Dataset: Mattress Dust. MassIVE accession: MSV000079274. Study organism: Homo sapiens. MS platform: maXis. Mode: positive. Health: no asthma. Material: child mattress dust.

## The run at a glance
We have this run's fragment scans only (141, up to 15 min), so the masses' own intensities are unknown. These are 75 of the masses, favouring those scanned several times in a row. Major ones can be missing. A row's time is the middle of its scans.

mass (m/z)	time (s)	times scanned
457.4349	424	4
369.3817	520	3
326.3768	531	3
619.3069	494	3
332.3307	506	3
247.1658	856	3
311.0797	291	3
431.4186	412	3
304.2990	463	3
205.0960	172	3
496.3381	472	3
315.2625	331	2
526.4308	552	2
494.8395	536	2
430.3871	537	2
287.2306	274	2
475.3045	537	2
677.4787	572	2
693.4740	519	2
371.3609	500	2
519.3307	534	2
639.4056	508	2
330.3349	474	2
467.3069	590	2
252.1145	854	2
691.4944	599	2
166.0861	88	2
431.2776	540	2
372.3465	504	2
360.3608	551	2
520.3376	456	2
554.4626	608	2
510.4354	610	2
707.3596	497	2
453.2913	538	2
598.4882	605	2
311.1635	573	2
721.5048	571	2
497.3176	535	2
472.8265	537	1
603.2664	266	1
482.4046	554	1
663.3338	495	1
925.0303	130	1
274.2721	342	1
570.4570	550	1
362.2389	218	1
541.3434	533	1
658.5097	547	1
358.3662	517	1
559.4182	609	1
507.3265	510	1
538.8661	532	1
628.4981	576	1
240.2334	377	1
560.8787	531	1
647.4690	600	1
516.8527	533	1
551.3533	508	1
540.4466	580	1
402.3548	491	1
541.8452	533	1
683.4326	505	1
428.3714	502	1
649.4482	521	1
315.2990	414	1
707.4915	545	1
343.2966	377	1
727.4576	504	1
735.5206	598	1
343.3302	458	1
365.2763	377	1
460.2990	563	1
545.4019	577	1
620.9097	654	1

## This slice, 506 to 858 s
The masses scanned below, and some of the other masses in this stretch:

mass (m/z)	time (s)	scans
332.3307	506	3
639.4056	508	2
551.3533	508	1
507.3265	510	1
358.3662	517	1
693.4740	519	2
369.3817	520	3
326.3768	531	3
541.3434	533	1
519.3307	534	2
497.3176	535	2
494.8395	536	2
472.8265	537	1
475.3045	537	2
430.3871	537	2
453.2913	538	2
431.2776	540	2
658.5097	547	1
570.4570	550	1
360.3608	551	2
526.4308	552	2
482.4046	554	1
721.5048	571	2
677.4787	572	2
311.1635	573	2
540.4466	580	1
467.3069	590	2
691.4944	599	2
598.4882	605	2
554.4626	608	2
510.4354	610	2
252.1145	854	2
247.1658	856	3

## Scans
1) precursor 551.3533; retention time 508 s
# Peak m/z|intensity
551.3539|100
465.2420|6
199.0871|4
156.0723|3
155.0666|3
Ion formula probably C31H51O8+. A better scan would help confirm this.

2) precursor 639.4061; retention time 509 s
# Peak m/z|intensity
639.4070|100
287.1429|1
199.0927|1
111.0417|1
[M+Na]+ of C33H60O10; best candidate, uncertain: Nonoxynol-9, CCCCCCCCCc1ccc(OCCOCCOCCOCCOCCOCCOCCOCCOCCO)cc1. Confidence 0.58.
Structure candidates for C33H60O10 [M+Na]+, most likely first:
Nonoxynol-9, CCCCCCCCCc1ccc(OCCOCCOCCOCCOCCOCCOCCOCCOCCO)cc1 0.58
CCCCCCCCCOCCOCCOCCOCCOCCOCCOCCOCCOCCOc1ccccc1 0.07
CCCCCCCCCc1ccccc1OCCOCCOCCOCCOCCOCCOCCOCCOCCO 0.06
not listed 0.29
Fragment ions:
111.0417: C4H8NaO2+
199.0927: C8H16NaO4+
639.4070: C33H60NaO10+ (precursor)

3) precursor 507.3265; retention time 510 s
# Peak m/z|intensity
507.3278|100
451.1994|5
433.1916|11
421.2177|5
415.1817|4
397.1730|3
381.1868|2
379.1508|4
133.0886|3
Ion formula probably C29H47O7+. A better scan would help confirm this.

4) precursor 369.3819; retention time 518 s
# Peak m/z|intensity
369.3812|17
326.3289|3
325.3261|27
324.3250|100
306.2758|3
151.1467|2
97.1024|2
[M+H]+ of C23H48N2O; probably Stearamidopropyl dimethylamine, CCCCCCCCCCCCCCCCCC(=O)NCCCN(C)C or a near isomer. Confidence 0.80. Likely class: Fatty Acyls.
Fragment ions:
324.3250: C21H42NO+
369.3812: C23H49N2O+ (precursor)

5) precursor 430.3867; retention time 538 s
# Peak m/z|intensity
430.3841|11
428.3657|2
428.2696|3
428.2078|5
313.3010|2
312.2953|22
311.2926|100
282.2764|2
[M]+ of C25H52NO4; a weak lead is bis(2-hydroxyethyl)-methyl-(2-octadecanoyloxyethyl)azanium, CCCCCCCCCCCCCCCCCC(=O)OCC[N+](C)(CCO)CCO or something close to it. Confidence 0.62.
Fragment ions:
311.2926: C20H39O2+
430.3841: C25H52NO4+ (precursor)

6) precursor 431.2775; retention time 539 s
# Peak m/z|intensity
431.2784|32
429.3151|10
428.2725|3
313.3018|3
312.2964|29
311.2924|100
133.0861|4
Ion formula probably C26H39O5+. A better scan would help confirm this.

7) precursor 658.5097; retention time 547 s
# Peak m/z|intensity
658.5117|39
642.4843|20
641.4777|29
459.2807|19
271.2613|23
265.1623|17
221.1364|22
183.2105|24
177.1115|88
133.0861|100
[M+NH4]+ of C33H68O11; a weak lead is C13-Alcohol-10-ethoxylate, CCCCCCCCCCCCCOCCOCCOCCOCCOCCOCCOCCOCCOCCOCCO or something close to it. Confidence 0.52. Likely class: Organooxygen compounds.
Structure candidates for C33H68O11 [M+NH4]+, most likely first:
C13-Alcohol-10-ethoxylate, CCCCCCCCCCCCCOCCOCCOCCOCCOCCOCCOCCOCCOCCOCCO 0.41
CC(C)CCCCCCCCCCOCCOCCOCCOCCOCCOCCOCCOCCOCCOCCO 0.04
not listed 0.55
Fragment ions:
133.0861: C6H13O3+
177.1115: C8H17O4+
183.2105: C13H27+
221.1364: C10H21O5+
265.1623: C12H25O6+
271.2613: C17H35O2+
459.2807: C20H43O11+
641.4777: C33H69O11+
642.4843: C32H68NO11+
658.5117: C33H72NO11+ (precursor)

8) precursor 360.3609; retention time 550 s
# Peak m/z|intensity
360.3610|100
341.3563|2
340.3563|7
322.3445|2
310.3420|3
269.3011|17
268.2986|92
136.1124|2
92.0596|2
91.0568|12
[M]+ of C25H46N; a weak lead is Cetalkonium, CCCCCCCCCCCCCCCC[N+](C)(C)Cc1ccccc1 or something close to it. Confidence 0.58. Likely class: Benzene and substituted derivatives. A better scan would help confirm this.
Fragment ions:
268.2986: C18H38N+
360.3610: C25H46N+ (precursor)

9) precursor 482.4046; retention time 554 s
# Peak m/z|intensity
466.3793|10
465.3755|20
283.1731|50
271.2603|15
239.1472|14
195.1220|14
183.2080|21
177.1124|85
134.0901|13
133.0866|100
Ion C25H56NO7+, likely [M+NH4]+ of C25H52O7; structure open. Confidence 0.86.
Structure candidates for C25H52O7 [M+NH4]+, most likely first:
CCCCCCCCCCCCCOCCOCCOCCOCCOCCOCCO 0.24
CCCCCCCCCCCC(C)OCCOCCOCCOCCOCCOCCO (in silico) 0.08
not listed 0.68
Fragment ions:
195.1220: C8H19O5+
239.1472: C10H23O6+
283.1731: C12H27O7+
465.3755: C25H53O7+

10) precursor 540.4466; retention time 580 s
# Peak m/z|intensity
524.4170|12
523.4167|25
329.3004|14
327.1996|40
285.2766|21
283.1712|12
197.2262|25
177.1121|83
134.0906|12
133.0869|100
Ion C28H62NO8+, likely [M+NH4]+ of C28H58O8; structure open. Confidence 0.85. Likely class: Organooxygen compounds. A better scan would help confirm this.
Structure candidates for C28H58O8 [M+NH4]+, most likely first:
CCCCCCCCCCCCCCOCCOCCOCCOCCOCCOCCOCCO 0.36
not listed 0.64
Fragment ions:
197.2262: C14H29+
285.2766: C18H37O2+
327.1996: C14H31O8+
523.4167: C28H59O8+
524.4170: C27H58NO8+

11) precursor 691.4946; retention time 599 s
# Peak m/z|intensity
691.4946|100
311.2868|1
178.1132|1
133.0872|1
Ion formula probably C35H72NaO11+. A better scan would help confirm this.

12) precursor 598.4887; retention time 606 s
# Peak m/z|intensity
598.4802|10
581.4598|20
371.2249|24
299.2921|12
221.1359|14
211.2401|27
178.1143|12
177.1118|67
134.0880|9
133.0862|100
[M+NH4]+ of C31H64O9; a weak lead is CCCCCCCCCCCCCCCOCCOCCOCCOCCOCCOCCOCCOCCO or something close to it. Confidence 0.51. Likely class: Organooxygen compounds.
Structure candidates for C31H64O9 [M+NH4]+, most likely first:
CCCCCCCCCCCCCCCOCCOCCOCCOCCOCCOCCOCCOCCO 0.41
not listed 0.59
Fragment ions:
211.2401: C15H31+
299.2921: C19H39O2+
371.2249: C16H35O9+
581.4598: C31H65O9+

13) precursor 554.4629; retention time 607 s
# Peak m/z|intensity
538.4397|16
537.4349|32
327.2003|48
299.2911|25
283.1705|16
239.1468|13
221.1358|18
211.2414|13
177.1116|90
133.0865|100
[M+NH4]+ of C29H60O8; a weak lead is CCCCCCCCCCCCCCCOCCOCCOCCOCCOCCOCCOCCO or something close to it. Confidence 0.55. Likely class: Organooxygen compounds.
Fragment ions:
211.2414: C15H31+
239.1468: C10H23O6+
299.2911: C19H39O2+
327.2003: C14H31O8+
537.4349: C29H61O8+

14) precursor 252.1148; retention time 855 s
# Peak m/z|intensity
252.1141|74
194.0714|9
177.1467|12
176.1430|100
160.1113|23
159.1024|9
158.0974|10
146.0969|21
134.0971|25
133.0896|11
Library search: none. Tentative formulas, best first: C14H19ClNO+, score 0.43.

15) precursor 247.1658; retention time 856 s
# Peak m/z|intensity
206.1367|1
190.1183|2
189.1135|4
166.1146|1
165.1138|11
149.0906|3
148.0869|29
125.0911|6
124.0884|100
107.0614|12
Ion formula probably C12H19N6+. Confidence 0.74.
Fragment ions:
107.0614: C6H7N2+
124.0884: C6H10N3+
148.0869: C8H10N3+
165.1138: C8H13N4+
189.1135: C10H13N4+

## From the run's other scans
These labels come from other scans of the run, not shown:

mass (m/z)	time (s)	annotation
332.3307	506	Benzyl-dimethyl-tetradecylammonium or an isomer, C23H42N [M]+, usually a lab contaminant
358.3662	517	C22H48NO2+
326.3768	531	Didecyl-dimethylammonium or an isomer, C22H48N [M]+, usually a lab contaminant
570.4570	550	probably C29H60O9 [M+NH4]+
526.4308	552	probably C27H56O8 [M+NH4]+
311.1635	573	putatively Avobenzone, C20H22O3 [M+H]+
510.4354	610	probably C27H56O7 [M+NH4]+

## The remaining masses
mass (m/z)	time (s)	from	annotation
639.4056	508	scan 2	tentatively Nonoxynol-9, C33H60O10 [M+Na]+, usually a lab contaminant
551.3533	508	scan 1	tentatively C31H51O8+, in a PEG-type series, so probably a contaminant
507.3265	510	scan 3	tentatively C29H47O7+, in a PEG-type series, so probably a contaminant
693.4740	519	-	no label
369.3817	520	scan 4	likely Stearamidopropyl dimethylamine or an isomer, C23H48N2O [M+H]+, usually a lab contaminant
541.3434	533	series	likely a PEG-type polymer or detergent, one of a series 44.026 Da apart in neutral mass
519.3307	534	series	likely a PEG-type polymer or detergent, one of a series 44.026 Da apart in neutral mass
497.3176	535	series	likely a PEG-type polymer or detergent, one of a series 44.026 Da apart in neutral mass
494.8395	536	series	likely a PEG-type polymer or detergent, one of a series 44.026 Da apart in neutral mass
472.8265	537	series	likely a PEG-type polymer or detergent, one of a series 44.026 Da apart in neutral mass
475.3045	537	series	likely a PEG-type polymer or detergent, one of a series 44.026 Da apart in neutral mass
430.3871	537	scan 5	tentatively bis(2-hydroxyethyl)-methyl-(2-octadecanoyloxyethyl)azanium or an isomer, C25H52NO4 [M]+, usually a lab contaminant
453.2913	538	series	likely a PEG-type polymer or detergent, one of a series 44.026 Da apart in neutral mass
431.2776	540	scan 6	tentatively C26H39O5+, in a PEG-type series, so probably a contaminant
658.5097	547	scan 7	tentatively C13-Alcohol-10-ethoxylate or an isomer, C33H68O11 [M+NH4]+, usually a lab contaminant
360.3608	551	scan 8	tentatively Cetalkonium or an isomer, C25H46N [M]+, usually a lab contaminant
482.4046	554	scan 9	probably C25H52O7 [M+NH4]+
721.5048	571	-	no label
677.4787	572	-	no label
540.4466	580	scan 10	probably C28H58O8 [M+NH4]+
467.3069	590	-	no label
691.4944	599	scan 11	tentatively C35H72NaO11+
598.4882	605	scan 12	tentatively CCCCCCCCCCCCCCCOCCOCCOCCOCCOCCOCCOCCOCCO or an isomer, C31H64O9 [M+NH4]+, usually a lab contaminant
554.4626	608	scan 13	tentatively CCCCCCCCCCCCCCCOCCOCCOCCOCCOCCOCCOCCO or an isomer, C29H60O8 [M+NH4]+, usually a lab contaminant
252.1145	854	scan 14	no label
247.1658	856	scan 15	tentatively C12H19N6+